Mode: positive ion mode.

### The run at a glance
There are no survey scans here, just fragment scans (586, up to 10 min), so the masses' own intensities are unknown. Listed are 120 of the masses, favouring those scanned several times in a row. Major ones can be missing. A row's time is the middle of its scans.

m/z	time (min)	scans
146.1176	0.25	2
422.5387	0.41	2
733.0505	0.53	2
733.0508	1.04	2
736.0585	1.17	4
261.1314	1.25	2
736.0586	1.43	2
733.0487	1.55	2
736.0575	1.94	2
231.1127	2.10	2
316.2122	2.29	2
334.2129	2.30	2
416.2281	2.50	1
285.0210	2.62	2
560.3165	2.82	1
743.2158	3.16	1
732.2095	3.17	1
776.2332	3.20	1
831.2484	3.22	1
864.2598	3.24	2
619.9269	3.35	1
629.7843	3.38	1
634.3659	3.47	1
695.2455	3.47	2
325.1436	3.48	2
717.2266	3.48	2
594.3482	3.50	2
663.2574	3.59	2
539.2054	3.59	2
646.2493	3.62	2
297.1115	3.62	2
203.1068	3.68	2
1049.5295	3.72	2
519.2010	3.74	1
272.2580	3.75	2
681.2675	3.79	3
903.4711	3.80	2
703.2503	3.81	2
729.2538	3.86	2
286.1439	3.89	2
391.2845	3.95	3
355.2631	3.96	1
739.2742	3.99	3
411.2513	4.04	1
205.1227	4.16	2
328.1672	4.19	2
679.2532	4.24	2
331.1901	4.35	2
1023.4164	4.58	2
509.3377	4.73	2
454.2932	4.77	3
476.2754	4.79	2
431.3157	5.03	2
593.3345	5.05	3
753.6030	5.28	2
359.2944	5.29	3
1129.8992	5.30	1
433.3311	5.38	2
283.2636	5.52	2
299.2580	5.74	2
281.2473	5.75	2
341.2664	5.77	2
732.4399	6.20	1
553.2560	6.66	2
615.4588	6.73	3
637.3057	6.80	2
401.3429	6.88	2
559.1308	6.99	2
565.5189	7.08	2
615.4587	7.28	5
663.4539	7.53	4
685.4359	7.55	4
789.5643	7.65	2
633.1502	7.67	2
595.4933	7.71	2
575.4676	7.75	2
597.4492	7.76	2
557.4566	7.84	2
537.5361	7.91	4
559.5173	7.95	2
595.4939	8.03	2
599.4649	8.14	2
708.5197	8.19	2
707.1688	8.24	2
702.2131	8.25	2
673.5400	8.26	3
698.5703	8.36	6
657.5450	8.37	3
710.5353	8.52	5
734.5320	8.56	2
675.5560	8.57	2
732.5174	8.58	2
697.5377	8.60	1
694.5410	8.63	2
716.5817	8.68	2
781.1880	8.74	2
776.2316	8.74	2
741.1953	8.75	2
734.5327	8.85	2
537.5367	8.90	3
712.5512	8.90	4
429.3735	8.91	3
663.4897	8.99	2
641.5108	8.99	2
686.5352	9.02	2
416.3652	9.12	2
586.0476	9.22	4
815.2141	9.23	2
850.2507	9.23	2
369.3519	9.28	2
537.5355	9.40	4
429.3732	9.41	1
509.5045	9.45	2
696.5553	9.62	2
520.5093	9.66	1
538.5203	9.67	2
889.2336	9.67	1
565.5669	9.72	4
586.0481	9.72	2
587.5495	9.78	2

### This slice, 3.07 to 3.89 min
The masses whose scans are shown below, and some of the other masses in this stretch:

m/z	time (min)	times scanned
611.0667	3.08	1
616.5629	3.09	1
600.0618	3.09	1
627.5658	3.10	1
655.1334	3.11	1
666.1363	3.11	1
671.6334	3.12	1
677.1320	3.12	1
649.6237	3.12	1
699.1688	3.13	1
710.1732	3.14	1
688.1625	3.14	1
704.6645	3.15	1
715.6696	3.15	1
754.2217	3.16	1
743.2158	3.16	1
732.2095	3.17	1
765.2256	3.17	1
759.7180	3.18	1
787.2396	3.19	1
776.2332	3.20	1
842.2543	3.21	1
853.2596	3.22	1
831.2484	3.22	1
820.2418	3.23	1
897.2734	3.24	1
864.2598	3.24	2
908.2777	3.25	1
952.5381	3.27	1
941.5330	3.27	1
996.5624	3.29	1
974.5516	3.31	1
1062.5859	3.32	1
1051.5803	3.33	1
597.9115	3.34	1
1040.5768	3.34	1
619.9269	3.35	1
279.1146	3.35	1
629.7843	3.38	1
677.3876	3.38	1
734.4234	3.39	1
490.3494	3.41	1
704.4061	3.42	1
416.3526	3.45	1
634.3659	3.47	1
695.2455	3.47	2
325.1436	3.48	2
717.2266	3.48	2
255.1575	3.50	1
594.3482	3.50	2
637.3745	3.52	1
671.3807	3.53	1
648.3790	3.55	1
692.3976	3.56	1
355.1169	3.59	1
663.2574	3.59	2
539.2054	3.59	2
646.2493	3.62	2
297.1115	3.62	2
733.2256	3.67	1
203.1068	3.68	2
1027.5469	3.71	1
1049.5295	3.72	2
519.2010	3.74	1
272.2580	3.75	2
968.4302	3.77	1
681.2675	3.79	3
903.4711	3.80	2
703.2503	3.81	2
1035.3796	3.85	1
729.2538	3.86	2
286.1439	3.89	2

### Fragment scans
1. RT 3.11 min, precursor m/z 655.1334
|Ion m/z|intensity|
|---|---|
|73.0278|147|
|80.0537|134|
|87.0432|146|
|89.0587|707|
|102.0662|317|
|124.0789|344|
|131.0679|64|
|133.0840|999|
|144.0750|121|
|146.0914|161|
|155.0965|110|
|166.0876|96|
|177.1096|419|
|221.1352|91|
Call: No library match. No formula scored well. Small ions: 102.0662 C3H8N3O+, 73.0278 C3H5O2+.

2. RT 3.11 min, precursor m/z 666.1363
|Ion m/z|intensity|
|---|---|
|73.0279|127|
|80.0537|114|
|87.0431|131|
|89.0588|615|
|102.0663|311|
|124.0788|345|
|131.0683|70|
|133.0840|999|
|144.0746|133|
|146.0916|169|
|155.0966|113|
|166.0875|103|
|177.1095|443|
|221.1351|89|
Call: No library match. No formula scored well. Small ions: 102.0663 C3H8N3O+, 73.0279 C3H5O2+.

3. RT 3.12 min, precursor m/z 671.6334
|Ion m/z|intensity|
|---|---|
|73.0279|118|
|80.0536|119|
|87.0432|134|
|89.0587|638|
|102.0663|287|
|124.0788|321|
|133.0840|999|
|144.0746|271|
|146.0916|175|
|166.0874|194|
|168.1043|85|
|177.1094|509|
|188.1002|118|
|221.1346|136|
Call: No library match. No formula scored well. Small ions: 102.0663 C3H8N3O+, 73.0279 C3H5O2+.

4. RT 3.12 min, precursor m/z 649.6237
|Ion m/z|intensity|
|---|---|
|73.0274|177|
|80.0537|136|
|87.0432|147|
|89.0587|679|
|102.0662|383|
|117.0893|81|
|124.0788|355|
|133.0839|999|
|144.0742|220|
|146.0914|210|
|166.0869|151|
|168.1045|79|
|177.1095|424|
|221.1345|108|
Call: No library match. No formula scored well. Small ions: 166.0869 C9H12NO2+, 102.0662 C3H8N3O+.

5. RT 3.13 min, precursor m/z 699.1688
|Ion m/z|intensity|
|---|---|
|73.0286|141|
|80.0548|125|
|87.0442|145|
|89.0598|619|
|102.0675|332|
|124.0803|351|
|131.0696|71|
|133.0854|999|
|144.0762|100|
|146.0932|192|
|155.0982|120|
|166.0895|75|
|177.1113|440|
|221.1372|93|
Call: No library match. No formula scored well. Small ions: 144.0762 C5H10N3O2+, 89.0598 C4H9O2+, 87.0442 C4H7O2+, 73.0286 C3H5O2+. Possible markers: 89.0598 (polyethylene glycol unit).

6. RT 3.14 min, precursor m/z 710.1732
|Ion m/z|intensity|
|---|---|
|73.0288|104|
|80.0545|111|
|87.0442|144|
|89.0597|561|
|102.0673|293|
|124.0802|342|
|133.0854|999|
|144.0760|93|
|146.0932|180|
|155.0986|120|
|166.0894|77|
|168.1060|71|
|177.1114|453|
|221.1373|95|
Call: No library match. No formula scored well. Small ions: 89.0597 C4H9O2+, 87.0442 C4H7O2+, 73.0288 C3H5O2+. Possible markers: 89.0597 (polyethylene glycol unit).

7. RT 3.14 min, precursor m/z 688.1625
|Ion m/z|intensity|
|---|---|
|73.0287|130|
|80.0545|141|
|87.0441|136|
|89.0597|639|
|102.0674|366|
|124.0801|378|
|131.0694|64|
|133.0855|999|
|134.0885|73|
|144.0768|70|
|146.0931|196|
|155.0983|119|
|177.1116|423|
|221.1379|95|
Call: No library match. No formula scored well. Small ions: 144.0768 C5H10N3O2+, 89.0597 C4H9O2+, 87.0441 C4H7O2+, 73.0287 C3H5O2+. Possible markers: 89.0597 (polyethylene glycol unit).

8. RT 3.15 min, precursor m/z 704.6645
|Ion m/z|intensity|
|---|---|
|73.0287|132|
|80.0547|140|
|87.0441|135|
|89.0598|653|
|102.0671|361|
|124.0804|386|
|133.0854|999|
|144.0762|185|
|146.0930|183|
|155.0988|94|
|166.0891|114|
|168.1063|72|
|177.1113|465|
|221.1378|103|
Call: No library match. No formula scored well. Small ions: 144.0762 C5H10N3O2+, 89.0598 C4H9O2+, 87.0441 C4H7O2+, 73.0287 C3H5O2+. Possible markers: 89.0598 (polyethylene glycol unit).

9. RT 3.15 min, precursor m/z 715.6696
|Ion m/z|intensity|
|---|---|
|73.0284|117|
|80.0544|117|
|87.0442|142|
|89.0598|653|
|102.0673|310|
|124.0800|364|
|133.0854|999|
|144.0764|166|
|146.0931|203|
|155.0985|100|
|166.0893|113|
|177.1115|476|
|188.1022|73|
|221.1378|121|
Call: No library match. No formula scored well. Small ions: 144.0764 C5H10N3O2+, 89.0598 C4H9O2+, 87.0442 C4H7O2+, 73.0284 C3H5O2+. Possible markers: 89.0598 (polyethylene glycol unit).

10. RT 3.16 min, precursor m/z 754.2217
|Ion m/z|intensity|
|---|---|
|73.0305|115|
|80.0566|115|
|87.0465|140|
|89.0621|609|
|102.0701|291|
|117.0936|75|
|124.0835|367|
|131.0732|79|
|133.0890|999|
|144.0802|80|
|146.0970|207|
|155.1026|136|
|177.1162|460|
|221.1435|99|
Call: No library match. No formula scored well. Small ions: 146.0970 C10H12N+, 144.0802 C10H10N+.

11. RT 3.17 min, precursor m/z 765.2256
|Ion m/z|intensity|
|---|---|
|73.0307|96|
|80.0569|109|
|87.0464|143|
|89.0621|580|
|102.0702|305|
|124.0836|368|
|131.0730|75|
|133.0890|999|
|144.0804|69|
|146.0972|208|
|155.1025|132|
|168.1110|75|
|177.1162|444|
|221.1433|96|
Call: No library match. No formula scored well. Small ions: 146.0972 C10H12N+, 144.0804 C10H10N+.

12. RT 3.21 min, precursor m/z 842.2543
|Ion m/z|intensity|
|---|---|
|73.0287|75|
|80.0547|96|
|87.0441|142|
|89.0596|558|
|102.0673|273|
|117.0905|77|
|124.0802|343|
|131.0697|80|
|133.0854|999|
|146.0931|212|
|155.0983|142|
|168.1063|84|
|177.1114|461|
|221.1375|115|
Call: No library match. No formula scored well. Small ions: 89.0596 C4H9O2+, 87.0441 C4H7O2+, 73.0287 C3H5O2+. Possible markers: 89.0596 (polyethylene glycol unit).

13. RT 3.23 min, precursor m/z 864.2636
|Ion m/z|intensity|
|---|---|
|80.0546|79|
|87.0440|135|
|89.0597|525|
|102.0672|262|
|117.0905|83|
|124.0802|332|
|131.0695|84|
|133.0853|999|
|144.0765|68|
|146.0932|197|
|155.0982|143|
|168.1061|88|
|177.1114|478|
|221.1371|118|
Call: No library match. No formula scored well. Small ions: 144.0765 C5H10N3O2+, 89.0597 C4H9O2+, 87.0440 C4H7O2+. Possible markers: 89.0597 (polyethylene glycol unit).

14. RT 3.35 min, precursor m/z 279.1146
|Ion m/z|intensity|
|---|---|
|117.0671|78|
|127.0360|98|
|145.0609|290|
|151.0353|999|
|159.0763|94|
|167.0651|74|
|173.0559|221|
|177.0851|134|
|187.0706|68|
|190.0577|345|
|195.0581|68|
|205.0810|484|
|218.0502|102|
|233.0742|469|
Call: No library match. No formula scored well.

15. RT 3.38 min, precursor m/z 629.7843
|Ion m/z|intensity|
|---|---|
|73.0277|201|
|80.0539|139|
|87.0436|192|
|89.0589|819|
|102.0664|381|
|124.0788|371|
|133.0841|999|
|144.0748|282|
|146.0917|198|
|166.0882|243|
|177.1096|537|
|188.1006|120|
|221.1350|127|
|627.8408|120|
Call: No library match. No formula scored well. Small ions: 102.0664 C3H8N3O+, 87.0436 C4H7O2+.

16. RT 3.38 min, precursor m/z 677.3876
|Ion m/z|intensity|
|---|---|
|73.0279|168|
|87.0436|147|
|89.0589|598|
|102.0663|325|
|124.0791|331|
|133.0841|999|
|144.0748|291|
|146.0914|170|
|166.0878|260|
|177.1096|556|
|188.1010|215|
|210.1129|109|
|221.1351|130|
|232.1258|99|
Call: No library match. No formula scored well. Small ions: 102.0663 C3H8N3O+, 87.0436 C4H7O2+, 73.0279 C3H5O2+.

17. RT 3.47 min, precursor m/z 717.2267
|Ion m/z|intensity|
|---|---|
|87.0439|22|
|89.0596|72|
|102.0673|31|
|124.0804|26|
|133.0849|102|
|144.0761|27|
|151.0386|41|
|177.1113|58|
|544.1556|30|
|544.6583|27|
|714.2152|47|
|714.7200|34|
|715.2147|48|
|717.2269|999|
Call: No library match. No formula scored well. Small ions: 89.0596 C4H9O2+, 87.0439 C4H7O2+. Possible markers: 89.0596 (polyethylene glycol unit).

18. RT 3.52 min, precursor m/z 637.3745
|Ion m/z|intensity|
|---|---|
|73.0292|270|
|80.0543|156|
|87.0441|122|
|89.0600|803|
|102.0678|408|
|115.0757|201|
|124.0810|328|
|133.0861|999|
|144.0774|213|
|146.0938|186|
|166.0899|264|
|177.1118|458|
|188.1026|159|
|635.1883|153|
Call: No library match. No formula scored well. Small ions: 133.0861 C6H13O3+, 115.0757 C6H11O2+, 89.0600 C4H9O2+, 87.0441 C4H7O2+. Possible markers: 133.0861 (polyethylene glycol unit), 89.0600 (polyethylene glycol unit).

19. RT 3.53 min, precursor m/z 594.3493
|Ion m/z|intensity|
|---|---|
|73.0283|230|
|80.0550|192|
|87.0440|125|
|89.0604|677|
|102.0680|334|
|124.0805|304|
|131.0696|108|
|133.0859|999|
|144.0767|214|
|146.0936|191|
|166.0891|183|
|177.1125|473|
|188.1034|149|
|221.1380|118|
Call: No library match. No formula scored well. Small ions: 144.0767 C5H10N3O2+, 133.0859 C6H13O3+, 89.0604 C4H9O2+, 87.0440 C4H7O2+, 73.0283 C3H5O2+. Possible markers: 133.0859 (polyethylene glycol unit), 89.0604 (polyethylene glycol unit).

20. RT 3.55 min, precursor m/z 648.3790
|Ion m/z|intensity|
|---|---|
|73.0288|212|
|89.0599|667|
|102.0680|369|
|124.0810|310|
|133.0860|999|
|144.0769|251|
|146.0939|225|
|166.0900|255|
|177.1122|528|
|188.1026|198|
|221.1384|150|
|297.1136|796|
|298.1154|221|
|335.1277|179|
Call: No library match. No formula scored well. Small ions: 144.0769 C5H10N3O2+, 133.0860 C6H13O3+, 89.0599 C4H9O2+, 73.0288 C3H5O2+. Possible markers: 133.0860 (polyethylene glycol unit), 89.0599 (polyethylene glycol unit).

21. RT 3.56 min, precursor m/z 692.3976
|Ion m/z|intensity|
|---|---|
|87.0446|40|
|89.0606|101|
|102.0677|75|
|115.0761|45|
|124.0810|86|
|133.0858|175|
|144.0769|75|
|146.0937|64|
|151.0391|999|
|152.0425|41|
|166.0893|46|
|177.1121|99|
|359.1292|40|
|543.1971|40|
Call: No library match. No formula scored well. Small ions: 144.0769 C5H10N3O2+, 133.0858 C6H13O3+. Possible markers: 133.0858 (polyethylene glycol unit).

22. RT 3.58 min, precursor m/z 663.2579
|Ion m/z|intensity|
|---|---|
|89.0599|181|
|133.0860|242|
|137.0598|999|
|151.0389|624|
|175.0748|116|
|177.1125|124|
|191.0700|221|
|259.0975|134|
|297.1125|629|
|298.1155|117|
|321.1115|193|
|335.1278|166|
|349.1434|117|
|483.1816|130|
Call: Tentative composition C40H39O9+.
Annotated peaks:
- m/z 483.1816 C30H27O6+
- m/z 349.1434 C22H21O4+
- m/z 335.1278 C21H19O4+
- m/z 321.1115 C20H17O4+
- m/z 297.1125 C18H17O4+
- m/z 259.0975 C15H15O4+
- m/z 191.0700 C11H11O3+
- m/z 175.0748 C11H11O2+
- m/z 151.0389 C8H7O3+
- m/z 137.0598 C8H9O2+

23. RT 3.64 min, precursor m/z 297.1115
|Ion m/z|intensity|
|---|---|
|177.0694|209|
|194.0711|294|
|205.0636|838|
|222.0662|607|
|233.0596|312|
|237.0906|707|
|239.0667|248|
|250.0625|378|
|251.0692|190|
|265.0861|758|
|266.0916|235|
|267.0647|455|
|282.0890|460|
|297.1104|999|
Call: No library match. Formula candidates: C10H21N2O6S+, score 0.37. Losses from the precursor: CH4O to 265.0861, C2H6O to 251.0692, C2H4O2 to 237.0906.

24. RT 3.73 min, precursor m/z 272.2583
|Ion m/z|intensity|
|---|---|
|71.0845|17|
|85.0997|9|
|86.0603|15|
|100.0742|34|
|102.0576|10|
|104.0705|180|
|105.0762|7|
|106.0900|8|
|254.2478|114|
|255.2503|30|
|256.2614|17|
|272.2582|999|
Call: [M+H]+ of C16H33NO2; probably 2-(Dodecyldimethylammonio)acetate, CCCCCCCCCCCC[N+](C)(C)CC(=O)[O-] or a near isomer. Class: Carboxylic acids and derivatives. A better scan would help confirm this.
Annotated peaks:
- m/z 272.2582 precursor
- m/z 254.2478 C16H32NO+ (H2O lost)
- m/z 104.0705 C4H10NO2+
- m/z 86.0603 C4H8NO+

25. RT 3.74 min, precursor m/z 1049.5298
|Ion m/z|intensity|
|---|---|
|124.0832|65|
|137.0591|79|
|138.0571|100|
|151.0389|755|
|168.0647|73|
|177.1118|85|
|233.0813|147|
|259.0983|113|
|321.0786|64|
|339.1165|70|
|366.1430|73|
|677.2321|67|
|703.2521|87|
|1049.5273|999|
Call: Ion C52H82NaO20+, likely [M+Na]+ of C52H82O20; structure open. Another ion of the same compound would help confirm this.
Annotated peaks:
- m/z 1049.5273 precursor
- m/z 677.2321 C29H41O18+
- m/z 339.1165 C27H15+
- m/z 321.0786 C10H18NaO10+
- m/z 233.0813 C13H13O4+
- m/z 177.1118 C8H17O4+
- m/z 151.0389 C8H7O3+
- m/z 137.0591 C8H9O2+

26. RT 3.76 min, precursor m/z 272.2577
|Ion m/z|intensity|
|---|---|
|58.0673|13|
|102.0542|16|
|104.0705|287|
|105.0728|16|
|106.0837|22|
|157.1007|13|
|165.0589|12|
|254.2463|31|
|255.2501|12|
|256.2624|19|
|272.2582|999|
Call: Ion C16H34NO2+, likely [M+H]+ of C16H33NO2; structure open. Class: Carboxylic acids and derivatives.
Annotated peaks:
- m/z 272.2582 precursor
- m/z 104.0705 C4H10NO2+
- m/z 102.0542 C4H8NO2+
Structure candidates for C16H33NO2 [M+H]+, most likely first:
- 2-(Dodecyldimethylammonio)acetate, CCCCCCCCCCCC[N+](C)(C)CC(=O)[O-] (0.41)
- not listed (0.59)

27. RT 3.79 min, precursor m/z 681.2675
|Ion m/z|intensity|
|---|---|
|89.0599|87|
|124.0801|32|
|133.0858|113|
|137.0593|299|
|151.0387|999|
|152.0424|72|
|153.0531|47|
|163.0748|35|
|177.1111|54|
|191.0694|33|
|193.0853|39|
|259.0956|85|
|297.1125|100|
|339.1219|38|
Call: Tentatively Ramonanin B, (rel)-, C=C1C(c2ccc(O)c(OC)c2)OC(c2ccc(O)c(OC)c2)C12CCC1=C(C2)C(c2ccc(O)c(OC)c2)OC1c1ccc(O)c(OC)c1 (C40H40O10, [M+H]+).
Annotated peaks:
- m/z 297.1125 C18H17O4+
- m/z 259.0956 C15H15O4+
- m/z 151.0387 C8H7O3+
- m/z 137.0593 C8H9O2+
Structure candidates for C40H40O10 [M+H]+, most likely first:
- Ramonanin B, (rel)-, C=C1C(c2ccc(O)c(OC)c2)OC(c2ccc(O)c(OC)c2)C12CCC1=C(C2)C(c2ccc(O)c(OC)c2)OC1c1ccc(O)c(OC)c1 (0.55)
- not listed (0.45)

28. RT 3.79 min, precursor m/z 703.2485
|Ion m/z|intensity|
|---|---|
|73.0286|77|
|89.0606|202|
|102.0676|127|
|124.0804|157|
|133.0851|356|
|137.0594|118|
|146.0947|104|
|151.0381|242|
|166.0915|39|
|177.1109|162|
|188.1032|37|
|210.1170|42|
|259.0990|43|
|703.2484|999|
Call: Elutes with scan 27, and together they fit one molecule, C40H40O10, as [M+H]+ there and [M+Na]+ here. That would make the ion C40H40NaO10+.
Annotated peaks:
- m/z 703.2484 precursor
- m/z 151.0381 C8H7O3+
- m/z 137.0594 C8H9O2+
- m/z 73.0286 C3H5O2+
Structure candidates for C40H40O10 [M+Na]+, most likely first:
- Ramonanin B, (rel)-, C=C1C(c2ccc(O)c(OC)c2)OC(c2ccc(O)c(OC)c2)C12CCC1=C(C2)C(c2ccc(O)c(OC)c2)OC1c1ccc(O)c(OC)c1 (0.27)
- C=C1C(c2ccc(O)c(OC)c2)OC(c2ccc(O)c(OC)c2)C12CCC1=C(C2)C(c2ccc(O)c(CO)c2)OC1c1ccc(O)c(CO)c1 (0.03)
- not listed (0.70)

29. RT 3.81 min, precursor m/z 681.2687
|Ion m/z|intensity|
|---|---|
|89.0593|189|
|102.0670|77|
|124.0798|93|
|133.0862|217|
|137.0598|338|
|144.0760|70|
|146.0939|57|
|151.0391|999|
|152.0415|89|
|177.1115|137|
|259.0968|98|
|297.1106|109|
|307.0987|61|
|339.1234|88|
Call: Tentatively Ramonanin B, (rel)-, C=C1C(c2ccc(O)c(OC)c2)OC(c2ccc(O)c(OC)c2)C12CCC1=C(C2)C(c2ccc(O)c(OC)c2)OC1c1ccc(O)c(OC)c1 (C40H40O10, [M+H]+).
Annotated peaks:
- m/z 339.1234 C20H19O5+
- m/z 259.0968 C15H15O4+
- m/z 151.0391 C8H7O3+
- m/z 137.0598 C8H9O2+
Structure candidates for C40H40O10 [M+H]+, most likely first:
- Ramonanin B, (rel)-, C=C1C(c2ccc(O)c(OC)c2)OC(c2ccc(O)c(OC)c2)C12CCC1=C(C2)C(c2ccc(O)c(OC)c2)OC1c1ccc(O)c(OC)c1 (0.55)
- not listed (0.45)

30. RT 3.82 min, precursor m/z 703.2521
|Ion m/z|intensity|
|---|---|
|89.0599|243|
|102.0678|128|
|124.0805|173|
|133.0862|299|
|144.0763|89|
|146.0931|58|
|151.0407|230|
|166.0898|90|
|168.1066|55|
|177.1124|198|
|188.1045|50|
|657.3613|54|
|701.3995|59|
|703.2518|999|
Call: Elutes with scan 27, and the two masses fit one molecule, C40H40O10, as [M+H]+ there and [M+Na]+ here. That would make the ion C40H40NaO10+.
Structure candidates for C40H40O10 [M+Na]+, most likely first:
- Ramonanin B, (rel)-, C=C1C(c2ccc(O)c(OC)c2)OC(c2ccc(O)c(OC)c2)C12CCC1=C(C2)C(c2ccc(O)c(OC)c2)OC1c1ccc(O)c(OC)c1 (0.27)
- C=C1C(c2ccc(O)c(OC)c2)OC(c2ccc(O)c(OC)c2)C12CCC1=C(C2)C(c2ccc(O)c(CO)c2)OC1c1ccc(O)c(CO)c1 (0.03)
- not listed (0.70)

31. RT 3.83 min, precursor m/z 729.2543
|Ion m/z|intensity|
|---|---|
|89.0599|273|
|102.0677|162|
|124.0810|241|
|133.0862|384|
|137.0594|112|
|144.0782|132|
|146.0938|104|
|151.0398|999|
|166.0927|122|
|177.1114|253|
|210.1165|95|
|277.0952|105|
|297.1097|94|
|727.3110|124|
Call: Ion C40H41O13+, likely [M+H]+ of C40H40O13; structure open. A better scan would help confirm this.
Annotated peaks:
- m/z 177.1114 C8H17O4+
- m/z 151.0398 C8H7O3+
- m/z 137.0594 C8H9O2+
- m/z 133.0862 C6H13O3+
- m/z 89.0599 C4H9O2+

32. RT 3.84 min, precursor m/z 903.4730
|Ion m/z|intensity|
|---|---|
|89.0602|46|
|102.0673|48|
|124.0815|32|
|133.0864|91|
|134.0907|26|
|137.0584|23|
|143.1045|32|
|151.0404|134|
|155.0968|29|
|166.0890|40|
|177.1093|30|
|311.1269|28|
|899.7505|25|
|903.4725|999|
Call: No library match. No formula scored well. Small ions: 133.0864 C6H13O3+, 89.0602 C4H9O2+. Possible markers: 133.0864 (polyethylene glycol unit), 89.0602 (polyethylene glycol unit).

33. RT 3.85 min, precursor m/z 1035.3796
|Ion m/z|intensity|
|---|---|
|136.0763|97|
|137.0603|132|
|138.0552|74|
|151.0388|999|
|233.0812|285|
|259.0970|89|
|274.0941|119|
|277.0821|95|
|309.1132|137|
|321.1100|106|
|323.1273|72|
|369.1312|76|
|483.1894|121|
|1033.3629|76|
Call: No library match. No formula scored well. Small ions: 138.0552 C7H8NO2+, 137.0603 C8H9O2+, 136.0763 C8H10NO+.

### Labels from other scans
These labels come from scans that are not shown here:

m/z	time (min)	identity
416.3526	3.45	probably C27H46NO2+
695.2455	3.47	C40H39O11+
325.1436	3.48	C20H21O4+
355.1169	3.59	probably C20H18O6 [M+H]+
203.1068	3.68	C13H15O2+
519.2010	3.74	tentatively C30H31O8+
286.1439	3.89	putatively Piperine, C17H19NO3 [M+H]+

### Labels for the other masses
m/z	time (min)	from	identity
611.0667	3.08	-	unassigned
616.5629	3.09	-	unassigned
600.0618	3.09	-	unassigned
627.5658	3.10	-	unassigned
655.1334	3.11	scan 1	unassigned
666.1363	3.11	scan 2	unassigned
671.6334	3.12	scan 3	unassigned
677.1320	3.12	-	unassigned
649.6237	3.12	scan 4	unassigned
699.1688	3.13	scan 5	unassigned
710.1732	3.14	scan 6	unassigned
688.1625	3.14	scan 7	unassigned
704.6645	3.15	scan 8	unassigned
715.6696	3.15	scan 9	unassigned
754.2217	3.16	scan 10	unassigned
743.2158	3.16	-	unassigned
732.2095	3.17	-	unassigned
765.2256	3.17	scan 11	unassigned
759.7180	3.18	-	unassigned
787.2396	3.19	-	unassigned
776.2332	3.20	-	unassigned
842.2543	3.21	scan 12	unassigned
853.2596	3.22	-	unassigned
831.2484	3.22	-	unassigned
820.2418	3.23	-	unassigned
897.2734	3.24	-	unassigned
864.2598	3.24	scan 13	unassigned
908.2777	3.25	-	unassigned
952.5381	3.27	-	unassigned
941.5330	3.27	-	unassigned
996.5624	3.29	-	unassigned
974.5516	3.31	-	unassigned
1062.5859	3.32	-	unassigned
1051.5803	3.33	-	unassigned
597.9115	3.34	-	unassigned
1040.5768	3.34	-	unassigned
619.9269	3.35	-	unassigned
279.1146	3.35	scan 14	unassigned
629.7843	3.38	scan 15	unassigned
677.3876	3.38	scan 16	unassigned
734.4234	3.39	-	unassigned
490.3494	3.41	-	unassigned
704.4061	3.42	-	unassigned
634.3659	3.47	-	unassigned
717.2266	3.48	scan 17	unassigned
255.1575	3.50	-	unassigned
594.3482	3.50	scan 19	unassigned
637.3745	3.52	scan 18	unassigned
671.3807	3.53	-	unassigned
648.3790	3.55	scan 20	unassigned
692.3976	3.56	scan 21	unassigned
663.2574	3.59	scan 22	tentatively C40H39O9+
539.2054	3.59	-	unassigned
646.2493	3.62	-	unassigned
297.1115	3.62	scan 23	unassigned
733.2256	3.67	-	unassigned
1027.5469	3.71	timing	probably [M+H]+ of the molecule that gives 1049.5295 (C52H82O20)
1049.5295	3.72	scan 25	probably C52H82O20 [M+Na]+
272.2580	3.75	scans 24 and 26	likely 2-(Dodecyldimethylammonio)acetate or an isomer, C16H33NO2 [M+H]+, usually a lab contaminant
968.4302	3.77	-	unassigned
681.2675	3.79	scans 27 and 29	tentatively Ramonanin B, (rel)-, C40H40O10 [M+H]+
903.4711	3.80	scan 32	unassigned
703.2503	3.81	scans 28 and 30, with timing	probably [M+Na]+ of the molecule that gives 681.2675 (tentatively Ramonanin B, (rel)-)
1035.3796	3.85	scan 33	unassigned
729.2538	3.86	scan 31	probably C40H40O13 [M+H]+

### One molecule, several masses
- At 3.72 min, 2 masses probably come from one molecule, C52H82O20: 1049.5295 [M+Na]+ and 1027.5469 [M+H]+.
- At 3.79 min, 2 masses probably come from one molecule, tentatively Ramonanin B, (rel)- (C40H40O10): 681.2675 [M+H]+ and 703.2503 [M+Na]+.